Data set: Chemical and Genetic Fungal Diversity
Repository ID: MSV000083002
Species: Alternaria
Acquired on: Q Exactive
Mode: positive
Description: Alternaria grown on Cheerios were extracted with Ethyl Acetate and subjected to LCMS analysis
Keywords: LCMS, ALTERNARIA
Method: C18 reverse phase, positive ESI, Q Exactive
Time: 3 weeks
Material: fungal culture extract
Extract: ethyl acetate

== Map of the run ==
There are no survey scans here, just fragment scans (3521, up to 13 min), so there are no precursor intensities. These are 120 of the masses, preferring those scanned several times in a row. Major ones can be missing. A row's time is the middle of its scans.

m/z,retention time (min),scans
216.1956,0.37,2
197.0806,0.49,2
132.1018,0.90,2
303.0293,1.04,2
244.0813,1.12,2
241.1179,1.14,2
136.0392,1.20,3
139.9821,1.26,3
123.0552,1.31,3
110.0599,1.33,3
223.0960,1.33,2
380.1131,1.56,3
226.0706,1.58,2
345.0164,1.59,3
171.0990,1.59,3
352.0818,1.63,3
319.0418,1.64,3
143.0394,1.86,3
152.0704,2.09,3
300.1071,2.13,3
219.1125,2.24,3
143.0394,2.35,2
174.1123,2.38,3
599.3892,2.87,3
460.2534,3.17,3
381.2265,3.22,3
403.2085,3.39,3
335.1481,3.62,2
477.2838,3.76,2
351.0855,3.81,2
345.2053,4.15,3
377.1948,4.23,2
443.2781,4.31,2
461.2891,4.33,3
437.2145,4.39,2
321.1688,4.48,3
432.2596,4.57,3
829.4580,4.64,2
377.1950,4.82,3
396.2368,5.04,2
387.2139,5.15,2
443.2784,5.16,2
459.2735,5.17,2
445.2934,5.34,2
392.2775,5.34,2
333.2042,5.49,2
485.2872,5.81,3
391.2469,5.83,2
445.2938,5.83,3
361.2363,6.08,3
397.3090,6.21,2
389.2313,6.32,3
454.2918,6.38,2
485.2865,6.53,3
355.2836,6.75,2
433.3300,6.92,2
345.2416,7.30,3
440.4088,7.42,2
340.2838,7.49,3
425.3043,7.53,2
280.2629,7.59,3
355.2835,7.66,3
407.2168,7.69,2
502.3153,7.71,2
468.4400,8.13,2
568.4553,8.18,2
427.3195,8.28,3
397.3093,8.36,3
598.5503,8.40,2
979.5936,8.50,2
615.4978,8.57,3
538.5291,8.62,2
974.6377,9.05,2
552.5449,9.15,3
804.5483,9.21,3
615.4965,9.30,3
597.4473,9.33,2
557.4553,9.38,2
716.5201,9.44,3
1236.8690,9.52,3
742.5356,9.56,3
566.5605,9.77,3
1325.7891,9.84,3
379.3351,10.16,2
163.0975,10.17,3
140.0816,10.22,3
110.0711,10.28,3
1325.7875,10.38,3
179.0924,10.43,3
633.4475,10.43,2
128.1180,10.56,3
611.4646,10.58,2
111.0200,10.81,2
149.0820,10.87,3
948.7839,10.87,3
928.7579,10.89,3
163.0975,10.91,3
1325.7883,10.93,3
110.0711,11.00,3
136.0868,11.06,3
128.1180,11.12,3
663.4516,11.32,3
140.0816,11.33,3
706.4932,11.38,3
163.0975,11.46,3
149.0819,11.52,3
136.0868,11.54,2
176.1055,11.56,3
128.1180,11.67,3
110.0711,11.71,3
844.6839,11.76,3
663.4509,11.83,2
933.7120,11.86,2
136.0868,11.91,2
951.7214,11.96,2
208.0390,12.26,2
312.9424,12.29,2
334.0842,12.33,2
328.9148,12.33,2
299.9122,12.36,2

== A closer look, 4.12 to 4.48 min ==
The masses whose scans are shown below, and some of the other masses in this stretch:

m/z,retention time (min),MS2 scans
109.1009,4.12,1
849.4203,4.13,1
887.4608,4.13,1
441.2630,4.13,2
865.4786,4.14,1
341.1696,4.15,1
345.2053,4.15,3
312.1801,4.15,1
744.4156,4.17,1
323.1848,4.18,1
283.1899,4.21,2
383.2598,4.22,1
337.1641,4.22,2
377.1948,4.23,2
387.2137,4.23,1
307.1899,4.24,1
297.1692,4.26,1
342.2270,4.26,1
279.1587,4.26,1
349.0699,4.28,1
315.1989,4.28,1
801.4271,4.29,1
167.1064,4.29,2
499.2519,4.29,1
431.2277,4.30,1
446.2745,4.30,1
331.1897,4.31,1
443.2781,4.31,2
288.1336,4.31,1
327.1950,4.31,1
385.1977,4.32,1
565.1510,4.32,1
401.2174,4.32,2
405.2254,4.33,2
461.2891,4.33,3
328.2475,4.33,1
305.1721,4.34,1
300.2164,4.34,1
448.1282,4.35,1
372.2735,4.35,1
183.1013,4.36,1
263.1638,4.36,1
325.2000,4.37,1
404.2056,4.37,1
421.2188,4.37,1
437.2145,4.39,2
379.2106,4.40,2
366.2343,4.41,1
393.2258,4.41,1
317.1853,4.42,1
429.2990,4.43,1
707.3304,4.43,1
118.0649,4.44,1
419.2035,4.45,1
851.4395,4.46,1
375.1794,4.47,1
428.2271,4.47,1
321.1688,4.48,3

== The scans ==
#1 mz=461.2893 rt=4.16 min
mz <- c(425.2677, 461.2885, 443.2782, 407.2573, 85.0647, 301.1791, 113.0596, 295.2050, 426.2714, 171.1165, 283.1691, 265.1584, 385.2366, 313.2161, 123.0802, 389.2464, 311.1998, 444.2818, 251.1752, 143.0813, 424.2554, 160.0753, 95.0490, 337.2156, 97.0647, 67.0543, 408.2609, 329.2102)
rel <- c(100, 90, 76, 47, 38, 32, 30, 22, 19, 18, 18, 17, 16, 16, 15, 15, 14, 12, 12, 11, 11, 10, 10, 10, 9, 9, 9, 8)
Likely formula C27H40O6 ([M+H]+, ion C27H41O6+). (p = 0.75).
Annotated peaks:
- 67.0543: C5H7+
- 85.0647: C5H9O+
- 95.0490: C6H7O+
- 97.0647: C6H9O+
- 113.0596: C6H9O2+
- 123.0802: C8H11O+
- 171.1165: C13H15+
- 283.1691: C19H23O2+
- 295.2050: C21H27O+
- 301.1791: C19H25O3+
- 311.1998: C21H27O2+
- 313.2161: C21H29O2+
- 329.2102: C21H29O3+
- 385.2366: C24H33O4+ loss of C3H8O2
- 389.2464: C27H33O2+
- 407.2573: C27H35O3+ loss of 3 H2O
- 425.2677: C27H37O4+ loss of 2 H2O
- 443.2782: C27H39O5+ loss of H2O
- 461.2885: C27H41O6+ (precursor)

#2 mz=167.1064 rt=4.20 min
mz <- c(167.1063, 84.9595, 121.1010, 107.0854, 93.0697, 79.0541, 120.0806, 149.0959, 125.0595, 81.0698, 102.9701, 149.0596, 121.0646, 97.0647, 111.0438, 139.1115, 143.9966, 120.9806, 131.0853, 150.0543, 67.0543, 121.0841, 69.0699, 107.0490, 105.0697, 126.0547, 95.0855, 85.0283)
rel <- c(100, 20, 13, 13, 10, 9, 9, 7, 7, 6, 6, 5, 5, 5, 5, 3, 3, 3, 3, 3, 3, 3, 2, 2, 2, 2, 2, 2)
Neutral losses: H2O to 149.0959, C3H6 to 125.0595, C2H6O to 121.0646, C2H4O2 to 107.0854. By mass alone: 149.0959 C10H13O+, 139.1115 C9H15O+, 125.0595 C7H9O2+, 121.0646 C8H9O+, 120.0806 C8H10N+, 111.0438 C6H7O2+, 107.0854 C8H11+, 107.0490 C7H7O+, 105.0697 C8H9+, 97.0647 C6H9O+, 95.0855 C7H11+, 93.0697 C7H9+, 85.0283 C4H5O2+, 81.0698 C6H9+, 79.0541 C6H7+, 69.0699 C5H9+, 67.0543 C5H7+.

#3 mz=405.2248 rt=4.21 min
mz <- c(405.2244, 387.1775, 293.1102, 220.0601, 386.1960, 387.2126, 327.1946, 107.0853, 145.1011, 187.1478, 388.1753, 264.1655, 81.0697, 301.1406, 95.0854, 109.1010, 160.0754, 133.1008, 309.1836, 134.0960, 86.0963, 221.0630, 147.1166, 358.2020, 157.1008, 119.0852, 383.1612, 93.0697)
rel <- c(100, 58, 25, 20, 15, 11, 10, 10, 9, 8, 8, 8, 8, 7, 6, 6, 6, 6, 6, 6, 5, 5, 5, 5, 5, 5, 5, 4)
The ion is C21H34NaO6+. This scan alone may not settle the call.

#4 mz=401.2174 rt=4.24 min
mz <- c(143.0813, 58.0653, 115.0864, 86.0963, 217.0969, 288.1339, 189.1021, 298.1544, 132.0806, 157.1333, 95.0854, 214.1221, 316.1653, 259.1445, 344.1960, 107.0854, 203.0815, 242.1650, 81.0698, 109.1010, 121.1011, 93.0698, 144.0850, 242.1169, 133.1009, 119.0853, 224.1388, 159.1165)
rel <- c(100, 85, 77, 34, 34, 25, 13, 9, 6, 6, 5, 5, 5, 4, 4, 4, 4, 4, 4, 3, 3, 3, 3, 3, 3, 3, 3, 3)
[M+H]+ of C21H28N4O4; a weak lead is CC(C)CC1NC(=O)C(C)N(C)C(=O)CNC(=O)C(=Cc2ccccc2)NC1=O or something close to it. (p = 0.51).
Annotated peaks:
- 58.0653: C3H8N+
- 86.0963: C5H12N+
- 95.0854: C7H11+
- 115.0864: C5H11N2O+
- 132.0806: C9H10N+
- 143.0813: C6H11N2O2+
- 157.1333: C8H17N2O+
- 189.1021: C11H13N2O+
- 214.1221: C14H16NO+
- 217.0969: C12H13N2O2+
- 259.1445: C15H19N2O2+
- 288.1339: C15H18N3O3+
- 298.1544: C17H20N3O2+
- 316.1653: C17H22N3O3+ loss of C4H7NO
Possible structures for C21H28N4O4 [M+H]+ (probability):
- CC(C)CC1NC(=O)C(C)N(C)C(=O)CNC(=O)C(=Cc2ccccc2)NC1=O, p=0.28
- other, p=0.72

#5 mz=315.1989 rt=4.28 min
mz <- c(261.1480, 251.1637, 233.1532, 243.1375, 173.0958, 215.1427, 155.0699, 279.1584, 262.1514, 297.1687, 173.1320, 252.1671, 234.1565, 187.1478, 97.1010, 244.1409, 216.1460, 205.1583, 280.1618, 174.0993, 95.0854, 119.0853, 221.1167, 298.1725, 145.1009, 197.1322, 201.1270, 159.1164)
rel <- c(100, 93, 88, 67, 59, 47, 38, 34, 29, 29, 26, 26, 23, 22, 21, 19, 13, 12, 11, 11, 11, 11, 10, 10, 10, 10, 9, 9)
Likely formula C16H24O5 ([M+NH4]+, ion C16H28NO5+). The selected precursor is its M+1 isotope peak. (p = 0.88)

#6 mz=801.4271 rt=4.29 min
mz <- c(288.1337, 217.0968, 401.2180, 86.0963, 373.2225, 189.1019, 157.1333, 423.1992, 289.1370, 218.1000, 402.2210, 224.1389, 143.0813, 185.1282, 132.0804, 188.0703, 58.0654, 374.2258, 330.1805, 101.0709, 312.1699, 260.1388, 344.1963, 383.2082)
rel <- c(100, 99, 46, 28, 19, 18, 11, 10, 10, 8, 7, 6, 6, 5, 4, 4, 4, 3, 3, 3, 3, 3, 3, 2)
Comes out with scan 4, and together they fit one molecule, C21H28N4O4, as [M+H]+ there and [2M+H]+ here. So this ion is probably C42H57N8O8+.
Annotated peaks:
- 86.0963: C5H12N+
- 132.0804: C9H10N+
- 143.0813: C6H11N2O2+
- 157.1333: C8H17N2O+
- 185.1282: C9H17N2O2+
- 189.1019: C11H13N2O+
- 217.0968: C12H13N2O2+
- 224.1389: C11H18N3O2+
- 288.1337: C15H18N3O3+

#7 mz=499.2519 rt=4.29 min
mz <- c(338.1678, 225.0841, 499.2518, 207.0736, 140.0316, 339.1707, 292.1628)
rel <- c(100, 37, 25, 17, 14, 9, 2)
Best ion formula, uncertain: C24H36N4NaO6+. (p = 0.54).
Annotated peaks:
- 140.0316: C4H7NNaO3+
- 207.0736: C8H12N2NaO3+
- 225.0841: C8H14N2NaO4+
- 338.1678: C14H25N3NaO5+
- 499.2518: C24H36N4NaO6+ (precursor)

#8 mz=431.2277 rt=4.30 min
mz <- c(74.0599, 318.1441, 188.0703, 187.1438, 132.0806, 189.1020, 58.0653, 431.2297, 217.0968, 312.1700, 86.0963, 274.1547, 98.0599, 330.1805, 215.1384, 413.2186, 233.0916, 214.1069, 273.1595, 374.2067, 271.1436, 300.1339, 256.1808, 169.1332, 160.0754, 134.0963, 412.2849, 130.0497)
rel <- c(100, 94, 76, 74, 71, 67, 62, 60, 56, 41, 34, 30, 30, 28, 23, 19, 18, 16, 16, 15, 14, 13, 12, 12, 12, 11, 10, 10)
[M+H]+ of C22H30N4O5; a weak lead is CC(C)CC1NC(=O)C(CO)N(C)C(=O)CNC(=O)C(=Cc2ccccc2)N(C)C1=O or something close to it. (p = 0.52). Class: Carboxylic acids and derivatives.
Annotated peaks:
- 58.0653: C3H8N+
- 74.0599: C3H8NO+
- 86.0963: C5H12N+
- 98.0599: C5H8NO+
- 130.0497: C5H8NO3+
- 132.0806: C9H10N+
- 134.0963: C9H12N+
- 160.0754: C10H10NO+
- 169.1332: C9H17N2O+
- 187.1438: C9H19N2O2+
- 188.0703: C11H10NO2+
- 189.1020: C11H13N2O+
- 214.1069: C10H16NO4+
- 215.1384: C10H19N2O3+
- 217.0968: C12H13N2O2+
- 233.0916: C12H13N2O3+
- 256.1808: C16H22N3+
- 271.1436: C16H19N2O2+
- 273.1595: C16H21N2O2+
- 274.1547: C15H20N3O2+
- 300.1339: C16H18N3O3+
- 312.1700: C18H22N3O2+
- 318.1441: C16H20N3O4+
- 330.1805: C18H24N3O3+
- 374.2067: C20H28N3O4+ loss of C2H3NO
- 413.2186: C22H29N4O4+ loss of H2O
- 431.2297: C22H31N4O5+ (precursor)
Possible structures for C22H30N4O5 [M+H]+ (probability):
- CC(C)CC1NC(=O)C(CO)N(C)C(=O)CNC(=O)C(=Cc2ccccc2)N(C)C1=O, p=0.38
- CCC(C)C1NC(=O)C(CO)N(C)C(=O)CNC(=O)C(=Cc2ccccc2)N(C)C1=O (in silico), p=0.03
- other, p=0.59

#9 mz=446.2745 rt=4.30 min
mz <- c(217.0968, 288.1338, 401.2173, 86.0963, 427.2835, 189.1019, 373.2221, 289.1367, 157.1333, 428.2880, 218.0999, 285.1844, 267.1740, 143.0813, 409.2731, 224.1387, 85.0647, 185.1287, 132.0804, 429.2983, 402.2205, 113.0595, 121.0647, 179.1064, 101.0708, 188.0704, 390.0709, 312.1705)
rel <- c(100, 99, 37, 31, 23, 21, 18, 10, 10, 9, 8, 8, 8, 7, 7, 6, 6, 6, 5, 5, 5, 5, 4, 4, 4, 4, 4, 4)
Best ion formula, uncertain: C22H40NO8+. This scan alone may not settle the call. Some main peaks are unassigned, so the spectrum may be mixed.

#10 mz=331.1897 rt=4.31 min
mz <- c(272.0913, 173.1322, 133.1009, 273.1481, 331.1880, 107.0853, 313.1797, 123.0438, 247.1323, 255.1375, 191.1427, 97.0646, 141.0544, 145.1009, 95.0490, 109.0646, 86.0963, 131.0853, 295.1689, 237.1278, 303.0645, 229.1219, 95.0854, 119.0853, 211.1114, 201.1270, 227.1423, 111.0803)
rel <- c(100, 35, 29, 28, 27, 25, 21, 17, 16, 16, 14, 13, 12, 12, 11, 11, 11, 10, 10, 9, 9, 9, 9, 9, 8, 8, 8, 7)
Neutral losses: H2O to 313.1797. By mass alone: 173.1322 C13H17+, 145.1009 C11H13+, 141.0544 C7H9O3+, 133.1009 C10H13+, 131.0853 C10H11+, 123.0438 C7H7O2+, 119.0853 C9H11+, 111.0803 C7H11O+, 109.0646 C7H9O+, 107.0853 C8H11+, 97.0646 C6H9O+, 95.0854 C7H11+, 95.0490 C6H7O+, 86.0963 C5H12N+.

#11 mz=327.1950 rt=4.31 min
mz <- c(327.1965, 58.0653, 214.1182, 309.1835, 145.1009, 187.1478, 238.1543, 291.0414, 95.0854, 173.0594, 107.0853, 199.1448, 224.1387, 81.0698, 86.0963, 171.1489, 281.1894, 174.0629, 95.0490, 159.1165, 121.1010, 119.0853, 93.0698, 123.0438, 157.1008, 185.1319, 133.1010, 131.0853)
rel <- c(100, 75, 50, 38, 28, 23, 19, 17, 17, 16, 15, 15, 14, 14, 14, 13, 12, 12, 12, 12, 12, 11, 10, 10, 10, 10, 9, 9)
Neutral losses: H2O to 309.1835, CH2O2 to 281.1894. By mass alone: 171.1489 C9H19N2O+, 159.1165 C12H15+, 157.1008 C12H13+, 145.1009 C11H13+, 133.1010 C10H13+, 131.0853 C10H11+, 123.0438 C7H7O2+, 119.0853 C9H11+, 107.0853 C8H11+, 95.0854 C7H11+, 95.0490 C6H7O+, 93.0698 C7H9+, 86.0963 C5H12N+, 81.0698 C6H9+, 58.0653 C3H8N+.

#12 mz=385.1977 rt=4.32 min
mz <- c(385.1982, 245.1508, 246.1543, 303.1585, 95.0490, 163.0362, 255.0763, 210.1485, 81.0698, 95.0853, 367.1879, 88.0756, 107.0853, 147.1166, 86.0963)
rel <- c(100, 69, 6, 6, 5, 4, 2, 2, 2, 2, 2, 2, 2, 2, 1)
Likely formula C21H30O5 ([M+Na]+, ion C21H30NaO5+). (p = 0.81).
Annotated peaks:
- 95.0490: C6H7O+
- 163.0362: C7H8NaO3+
- 245.1508: C14H22NaO2+
- 303.1585: C18H23O4+ loss of C3H7NaO
- 385.1982: C21H30NaO5+ (precursor)
Possible structures for C21H30O5 [M+Na]+ (probability):
- Talarolutin A, CC1CC(=O)C2=C(O1)OC1(C)CCC3C(C)(C)C(O)CC(=O)C3(C)C1C2, p=0.09
- CC1CC(=O)C2=C(O1)OC1(C)CCC3(O)C(C)(C)CCC(=O)C3(C)C1C2, p=0.06
- other, p=0.85

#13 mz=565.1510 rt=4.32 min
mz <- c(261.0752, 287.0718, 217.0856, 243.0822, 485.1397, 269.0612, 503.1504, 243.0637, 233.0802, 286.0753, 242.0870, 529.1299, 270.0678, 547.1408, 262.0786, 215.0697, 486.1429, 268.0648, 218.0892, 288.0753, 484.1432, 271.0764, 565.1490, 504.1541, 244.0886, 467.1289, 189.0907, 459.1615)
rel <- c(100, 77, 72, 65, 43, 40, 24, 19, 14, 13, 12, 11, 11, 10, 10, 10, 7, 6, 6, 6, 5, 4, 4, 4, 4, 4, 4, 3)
Neutral losses: H2O to 547.1408, 2 H2O to 529.1299.

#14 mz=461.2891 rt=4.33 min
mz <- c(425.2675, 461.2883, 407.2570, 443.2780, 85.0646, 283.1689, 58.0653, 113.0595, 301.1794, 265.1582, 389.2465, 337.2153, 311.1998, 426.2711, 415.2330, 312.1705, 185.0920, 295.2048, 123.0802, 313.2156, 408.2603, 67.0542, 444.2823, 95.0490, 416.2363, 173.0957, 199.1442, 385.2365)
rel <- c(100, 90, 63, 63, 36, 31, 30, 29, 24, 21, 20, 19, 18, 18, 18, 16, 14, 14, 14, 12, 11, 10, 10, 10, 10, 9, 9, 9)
Likely formula C27H40O6 ([M+H]+, ion C27H41O6+). (p = 0.74).
Annotated peaks:
- 67.0542: C5H7+
- 85.0646: C5H9O+
- 95.0490: C6H7O+
- 113.0595: C6H9O2+
- 123.0802: C8H11O+
- 173.0957: C12H13O+
- 283.1689: C19H23O2+
- 295.2048: C21H27O+
- 301.1794: C19H25O3+
- 311.1998: C21H27O2+
- 312.1705: C20H24O3+•
- 313.2156: C21H29O2+
- 385.2365: C24H33O4+ loss of C3H8O2
- 389.2465: C27H33O2+
- 407.2570: C27H35O3+ loss of 3 H2O
- 425.2675: C27H37O4+ loss of 2 H2O
- 443.2780: C27H39O5+ loss of H2O
- 461.2883: C27H41O6+ (precursor)

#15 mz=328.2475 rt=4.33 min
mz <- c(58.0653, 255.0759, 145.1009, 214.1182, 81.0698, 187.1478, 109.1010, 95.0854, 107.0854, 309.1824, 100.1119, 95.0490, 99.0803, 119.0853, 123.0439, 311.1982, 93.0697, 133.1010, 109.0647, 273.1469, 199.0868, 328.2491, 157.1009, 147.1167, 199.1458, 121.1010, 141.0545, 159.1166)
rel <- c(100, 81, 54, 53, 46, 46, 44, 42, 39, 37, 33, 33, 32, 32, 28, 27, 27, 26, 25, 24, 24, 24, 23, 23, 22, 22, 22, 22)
Best ion formula, uncertain: C18H34NO4+. (p = 0.81).
Annotated peaks:
- 58.0653: C3H8N+
- 81.0698: C6H9+
- 93.0697: C7H9+
- 95.0490: C6H7O+
- 95.0854: C7H11+
- 99.0803: C6H11O+
- 100.1119: C6H14N+
- 107.0854: C8H11+
- 109.0647: C7H9O+
- 109.1010: C8H13+
- 119.0853: C9H11+
- 123.0439: C7H7O2+
- 133.1010: C10H13+
- 141.0545: C7H9O3+
- 145.1009: C11H13+
- 147.1167: C11H15+
- 157.1009: C12H13+
- 159.1166: C12H15+
- 328.2491: C18H34NO4+ (precursor)

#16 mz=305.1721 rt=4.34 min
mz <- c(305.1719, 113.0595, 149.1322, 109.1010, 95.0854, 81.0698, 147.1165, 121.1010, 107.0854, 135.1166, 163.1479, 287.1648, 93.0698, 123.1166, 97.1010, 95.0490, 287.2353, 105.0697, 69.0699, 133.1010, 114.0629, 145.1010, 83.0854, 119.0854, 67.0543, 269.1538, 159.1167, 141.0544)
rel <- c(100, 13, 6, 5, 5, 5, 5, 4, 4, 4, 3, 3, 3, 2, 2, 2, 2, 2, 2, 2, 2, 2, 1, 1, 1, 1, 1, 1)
Best ion formula, uncertain: C16H26NaO4+. (p = 0.60).
Annotated peaks:
- 67.0543: C5H7+
- 69.0699: C5H9+
- 81.0698: C6H9+
- 83.0854: C6H11+
- 93.0698: C7H9+
- 95.0490: C6H7O+
- 95.0854: C7H11+
- 97.1010: C7H13+
- 105.0697: C8H9+
- 107.0854: C8H11+
- 109.1010: C8H13+
- 113.0595: C6H9O2+
- 119.0854: C9H11+
- 123.1166: C9H15+
- 133.1010: C10H13+
- 135.1166: C10H15+
- 141.0544: C7H9O3+
- 145.1010: C11H13+
- 147.1165: C11H15+
- 149.1322: C11H17+
- 159.1167: C12H15+
- 163.1479: C12H19+
- 305.1719: C16H26NaO4+ (precursor)

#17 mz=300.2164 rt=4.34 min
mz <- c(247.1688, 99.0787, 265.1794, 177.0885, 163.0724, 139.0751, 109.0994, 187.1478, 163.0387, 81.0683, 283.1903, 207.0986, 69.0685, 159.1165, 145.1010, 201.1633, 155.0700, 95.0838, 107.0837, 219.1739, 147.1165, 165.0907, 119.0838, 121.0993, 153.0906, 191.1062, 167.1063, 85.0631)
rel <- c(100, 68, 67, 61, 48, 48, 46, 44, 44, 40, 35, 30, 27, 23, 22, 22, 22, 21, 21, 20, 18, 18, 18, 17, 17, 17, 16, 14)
Likely formula C16H26O4 ([M+NH4]+, ion C16H30NO4+). (p = 0.98).
Annotated peaks:
- 139.0751: C8H11O2+
- 145.1010: C11H13+
- 147.1165: C11H15+
- 153.0906: C9H13O2+
- 155.0700: C8H11O3+
- 159.1165: C12H15+
- 165.0907: C10H13O2+
- 167.1063: C10H15O2+
- 187.1478: C14H19+
- 201.1633: C15H21+
- 219.1739: C15H23O+
- 247.1688: C16H23O2+ loss of 2 H2O + NH3
- 265.1794: C16H25O3+ loss of H2O + NH3
- 283.1903: C16H27O4+ loss of NH3

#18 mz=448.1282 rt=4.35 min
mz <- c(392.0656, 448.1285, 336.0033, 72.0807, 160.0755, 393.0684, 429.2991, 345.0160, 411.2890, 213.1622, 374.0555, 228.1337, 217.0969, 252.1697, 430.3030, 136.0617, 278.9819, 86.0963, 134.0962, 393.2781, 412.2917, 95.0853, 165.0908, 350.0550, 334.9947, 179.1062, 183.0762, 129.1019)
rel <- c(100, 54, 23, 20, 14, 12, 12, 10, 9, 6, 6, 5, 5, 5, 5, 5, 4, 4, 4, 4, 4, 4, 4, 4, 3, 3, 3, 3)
Neutral losses: C4H8 to 392.0656. By mass alone: 72.0807 C4H10N+.

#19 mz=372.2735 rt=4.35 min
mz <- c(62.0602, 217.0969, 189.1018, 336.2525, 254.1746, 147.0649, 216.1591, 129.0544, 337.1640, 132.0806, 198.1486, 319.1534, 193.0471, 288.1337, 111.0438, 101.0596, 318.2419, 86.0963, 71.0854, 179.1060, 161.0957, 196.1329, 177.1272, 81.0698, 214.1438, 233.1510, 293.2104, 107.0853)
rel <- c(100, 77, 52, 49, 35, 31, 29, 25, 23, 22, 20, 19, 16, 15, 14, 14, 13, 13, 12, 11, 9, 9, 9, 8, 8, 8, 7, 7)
Likely formula C20H37NO5 ([M+H]+, ion C20H38NO5+). (p = 0.85).
Annotated peaks:
- 62.0602: C2H8NO+
- 71.0854: C5H11+
- 81.0698: C6H9+
- 86.0963: C5H12N+
- 101.0596: C5H9O2+
- 107.0853: C8H11+
- 111.0438: C6H7O2+
- 129.0544: C6H9O3+
- 132.0806: C9H10N+
- 147.0649: C6H11O4+
- 161.0957: C11H13O+
- 177.1272: C12H17O+
- 179.1060: C11H15O2+
- 196.1329: C11H18NO2+
- 198.1486: C11H20NO2+
- 214.1438: C11H20NO3+
- 216.1591: C11H22NO3+
- 254.1746: C14H24NO3+
- 293.2104: C18H29O3+
- 318.2419: C20H32NO2+ loss of 3 H2O
- 336.2525: C20H34NO3+ loss of 2 H2O

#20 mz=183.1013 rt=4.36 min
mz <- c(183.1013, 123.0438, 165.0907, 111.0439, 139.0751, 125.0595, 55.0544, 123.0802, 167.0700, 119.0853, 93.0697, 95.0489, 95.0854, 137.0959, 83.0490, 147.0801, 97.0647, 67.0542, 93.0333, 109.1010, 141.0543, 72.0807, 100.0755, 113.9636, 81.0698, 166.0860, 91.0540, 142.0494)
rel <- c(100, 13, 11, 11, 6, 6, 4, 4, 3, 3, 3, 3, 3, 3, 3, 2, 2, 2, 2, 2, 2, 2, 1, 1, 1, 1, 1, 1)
Likely formula C10H14O3 ([M+H]+, ion C10H15O3+). (p = 0.86).
Annotated peaks:
- 55.0544: C4H7+
- 67.0542: C5H7+
- 81.0698: C6H9+
- 83.0490: C5H7O+
- 91.0540: C7H7+ loss of C3H8O3
- 93.0333: C6H5O+ loss of C4H10O2
- 93.0697: C7H9+ loss of C3H6O3
- 95.0489: C6H7O+ loss of C4H8O2
- 95.0854: C7H11+ loss of C3H4O3
- 97.0647: C6H9O+ loss of C4H6O2
- 109.1010: C8H13+ loss of C2H2O3
- 111.0439: C6H7O2+ loss of C4H8O
- 119.0853: C9H11+ loss of CH2O2 + H2O
- 123.0438: C7H7O2+ loss of C3H8O
- 123.0802: C8H11O+ loss of C2H4O2
- 125.0595: C7H9O2+ loss of C3H6O
- 137.0959: C9H13O+ loss of CH2O2
- 139.0751: C8H11O2+ loss of C2H4O
- 141.0543: C7H9O3+ loss of C3H6
- 147.0801: C10H11O+ loss of 2 H2O
- 165.0907: C10H13O2+ loss of H2O
- 167.0700: C9H11O3+ loss of CH4
- 183.1013: C10H15O3+ (precursor)

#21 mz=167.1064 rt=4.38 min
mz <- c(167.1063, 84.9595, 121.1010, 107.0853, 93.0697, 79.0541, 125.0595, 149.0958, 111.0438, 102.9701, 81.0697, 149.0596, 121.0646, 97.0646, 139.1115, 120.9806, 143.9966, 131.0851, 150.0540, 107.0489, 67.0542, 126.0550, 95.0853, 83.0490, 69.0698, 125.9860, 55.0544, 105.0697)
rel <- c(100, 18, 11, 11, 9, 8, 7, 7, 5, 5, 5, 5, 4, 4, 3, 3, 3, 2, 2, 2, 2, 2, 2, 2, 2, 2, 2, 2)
The ion is C10H15O2+. (p = 1.00).
Annotated peaks:
- 55.0544: C4H7+
- 67.0542: C5H7+
- 69.0698: C5H9+ loss of C5H6O2
- 79.0541: C6H7+ loss of C4H8O2
- 81.0697: C6H9+ loss of C4H6O2
- 83.0490: C5H7O+ loss of C5H8O
- 93.0697: C7H9+ loss of C3H6O2
- 95.0853: C7H11+ loss of C3H4O2
- 97.0646: C6H9O+ loss of C4H6O
- 105.0697: C8H9+ loss of C2H6O2
- 107.0489: C7H7O+ loss of C3H8O
- 107.0853: C8H11+ loss of C2H4O2
- 111.0438: C6H7O2+ loss of C4H8
- 121.0646: C8H9O+ loss of C2H6O
- 125.0595: C7H9O2+ loss of C3H6
- 131.0851: C10H11+ loss of 2 H2O
- 139.1115: C9H15O+ loss of CO
- 149.0958: C10H13O+ loss of H2O
- 167.1063: C10H15O2+ (precursor)

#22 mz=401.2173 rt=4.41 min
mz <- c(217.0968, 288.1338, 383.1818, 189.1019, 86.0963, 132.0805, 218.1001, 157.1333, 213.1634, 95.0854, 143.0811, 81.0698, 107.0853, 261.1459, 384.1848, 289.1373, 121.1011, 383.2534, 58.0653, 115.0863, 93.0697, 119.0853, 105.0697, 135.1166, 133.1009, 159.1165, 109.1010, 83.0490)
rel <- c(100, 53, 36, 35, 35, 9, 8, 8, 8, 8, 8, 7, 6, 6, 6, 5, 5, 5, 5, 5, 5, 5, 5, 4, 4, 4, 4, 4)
[M+H]+ of C21H28N4O4; a weak lead is CC(C)CC1NC(=O)C(C)NC(=O)CNC(=O)C(=Cc2ccccc2)N(C)C1=O or something close to it. (p = 0.51).
Annotated peaks:
- 58.0653: C3H8N+
- 81.0698: C6H9+
- 83.0490: C5H7O+
- 86.0963: C5H12N+
- 93.0697: C7H9+
- 95.0854: C7H11+
- 105.0697: C8H9+
- 107.0853: C8H11+
- 109.1010: C8H13+
- 115.0863: C5H11N2O+
- 119.0853: C9H11+
- 132.0805: C9H10N+
- 133.1009: C10H13+
- 135.1166: C10H15+
- 143.0811: C6H11N2O2+
- 157.1333: C8H17N2O+
- 159.1165: C12H15+
- 189.1019: C11H13N2O+
- 213.1634: C16H21+
- 217.0968: C12H13N2O2+
- 288.1338: C15H18N3O3+
Possible structures for C21H28N4O4 [M+H]+ (probability):
- CC(C)CC1NC(=O)C(C)NC(=O)CNC(=O)C(=Cc2ccccc2)N(C)C1=O, p=0.22
- CCC(C)C1NC(=O)C(C)NC(=O)CNC(=O)C(=Cc2ccccc2)N(C)C1=O (in silico), p=0.03
- other, p=0.75

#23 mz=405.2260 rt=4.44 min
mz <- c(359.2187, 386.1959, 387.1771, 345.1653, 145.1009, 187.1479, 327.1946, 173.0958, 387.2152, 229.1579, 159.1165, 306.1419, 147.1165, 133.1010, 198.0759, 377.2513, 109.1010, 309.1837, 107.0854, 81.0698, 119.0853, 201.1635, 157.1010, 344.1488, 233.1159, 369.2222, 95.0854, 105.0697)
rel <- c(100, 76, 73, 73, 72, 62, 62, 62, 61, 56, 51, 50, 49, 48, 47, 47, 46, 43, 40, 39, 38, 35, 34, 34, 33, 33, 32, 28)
The ion is C23H33O6+. (p = 0.93).
Annotated peaks:
- 81.0698: C6H9+
- 95.0854: C7H11+
- 105.0697: C8H9+
- 107.0854: C8H11+
- 109.1010: C8H13+
- 119.0853: C9H11+
- 133.1010: C10H13+
- 145.1009: C11H13+
- 147.1165: C11H15+
- 157.1010: C12H13+
- 159.1165: C12H15+
- 173.0958: C12H13O+
- 187.1479: C14H19+
- 201.1635: C15H21+
- 229.1579: C16H21O+
- 233.1159: C14H17O3+
- 309.1837: C21H25O2+
- 327.1946: C21H27O3+ loss of C2H6O3
- 387.2152: C23H31O5+ loss of H2O

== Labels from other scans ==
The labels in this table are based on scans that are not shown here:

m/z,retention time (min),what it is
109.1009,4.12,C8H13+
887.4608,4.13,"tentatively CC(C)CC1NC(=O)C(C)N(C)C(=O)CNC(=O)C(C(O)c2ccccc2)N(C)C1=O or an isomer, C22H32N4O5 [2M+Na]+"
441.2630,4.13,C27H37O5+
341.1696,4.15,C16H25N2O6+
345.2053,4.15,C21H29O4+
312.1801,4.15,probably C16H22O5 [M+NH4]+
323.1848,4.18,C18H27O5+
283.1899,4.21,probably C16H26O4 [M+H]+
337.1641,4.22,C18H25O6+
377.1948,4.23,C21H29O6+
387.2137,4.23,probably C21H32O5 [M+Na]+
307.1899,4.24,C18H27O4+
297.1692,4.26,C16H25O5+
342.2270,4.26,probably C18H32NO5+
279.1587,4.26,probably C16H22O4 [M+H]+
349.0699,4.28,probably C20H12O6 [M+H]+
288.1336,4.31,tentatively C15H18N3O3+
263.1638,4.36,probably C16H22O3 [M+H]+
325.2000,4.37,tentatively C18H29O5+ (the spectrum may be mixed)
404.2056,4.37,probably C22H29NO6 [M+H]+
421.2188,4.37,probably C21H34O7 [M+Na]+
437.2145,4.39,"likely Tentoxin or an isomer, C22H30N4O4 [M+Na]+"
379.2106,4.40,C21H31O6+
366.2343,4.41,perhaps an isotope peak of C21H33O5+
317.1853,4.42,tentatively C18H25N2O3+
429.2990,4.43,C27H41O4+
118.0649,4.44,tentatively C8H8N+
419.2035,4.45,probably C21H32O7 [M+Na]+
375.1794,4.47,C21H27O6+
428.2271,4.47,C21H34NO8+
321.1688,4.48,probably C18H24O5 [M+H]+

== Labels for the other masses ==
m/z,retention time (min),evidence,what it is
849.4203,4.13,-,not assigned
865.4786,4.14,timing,probably [2M+H]+ of the molecule that gives 887.4608 (C22H32N4O5)
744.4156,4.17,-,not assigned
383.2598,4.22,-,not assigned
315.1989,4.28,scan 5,perhaps an isotope peak of C16H28NO5+
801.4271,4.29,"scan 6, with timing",probably [2M+H]+ of the molecule that gives 401.2174 (C21H28N4O4)
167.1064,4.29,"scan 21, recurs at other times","C10H15O2+ (perhaps background, or a peak's tail)"
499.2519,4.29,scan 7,tentatively C24H36N4NaO6+
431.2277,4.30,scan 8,"tentatively CC(C)CC1NC(=O)C(CO)N(C)C(=O)CNC(=O)C(=Cc2ccccc2)N(C)C1=O or an isomer, C22H30N4O5 [M+H]+"
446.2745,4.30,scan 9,tentatively C22H40NO8+ (the spectrum may be mixed)
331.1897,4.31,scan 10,not assigned
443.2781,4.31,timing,probably [M+H-H2O]+ of the molecule that gives 461.2891 (C27H40O6)
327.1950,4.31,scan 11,not assigned
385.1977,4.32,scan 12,probably C21H30O5 [M+Na]+
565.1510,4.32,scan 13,not assigned
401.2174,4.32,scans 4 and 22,"tentatively CC(C)CC1NC(=O)C(C)N(C)C(=O)CNC(=O)C(=Cc2ccccc2)NC1=O or an isomer, C21H28N4O4 [M+H]+"
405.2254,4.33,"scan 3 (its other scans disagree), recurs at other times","probably C21H34NaO6+ (perhaps background, or a peak's tail)"
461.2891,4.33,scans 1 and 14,probably C27H40O6 [M+H]+
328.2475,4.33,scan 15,tentatively C18H34NO4+
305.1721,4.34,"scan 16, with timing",probably [M+Na]+ of the molecule that gives 300.2164 (C16H26O4)
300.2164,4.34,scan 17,probably C16H26O4 [M+NH4]+
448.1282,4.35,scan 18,not assigned
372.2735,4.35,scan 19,probably C20H37NO5 [M+H]+
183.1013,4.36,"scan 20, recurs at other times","probably C10H14O3 [M+H]+ (perhaps background, or a peak's tail)"
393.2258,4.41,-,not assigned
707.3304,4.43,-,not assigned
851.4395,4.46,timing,probably [2M+Na]+ of the molecule that gives 437.2145 (likely Tentoxin or an isomer)

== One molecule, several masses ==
- At 4.13 min, 2 masses probably come from one molecule, tentatively CC(C)CC1NC(=O)C(C)N(C)C(=O)CNC(=O)C(C(O)c2ccccc2)N(C)C1=O or an isomer (C22H32N4O5): 887.4608 [2M+Na]+ and 865.4786 [2M+H]+.
- At 4.32 min, 2 masses probably come from one molecule, tentatively CC(C)CC1NC(=O)C(C)N(C)C(=O)CNC(=O)C(=Cc2ccccc2)NC1=O or an isomer (C21H28N4O4): 401.2174 [M+H]+ and 801.4271 [2M+H]+.
- At 4.33 min, 2 masses probably come from one molecule, C27H40O6: 461.2891 [M+H]+ and 443.2781 [M+H-H2O]+.
- At 4.34 min, 2 masses probably come from one molecule, C16H26O4: 300.2164 [M+NH4]+ and 305.1721 [M+Na]+.
- At 4.39 min, 2 masses probably come from one molecule, likely Tentoxin or an isomer (C22H30N4O4): 437.2145 [M+Na]+ and 851.4395 [2M+Na]+.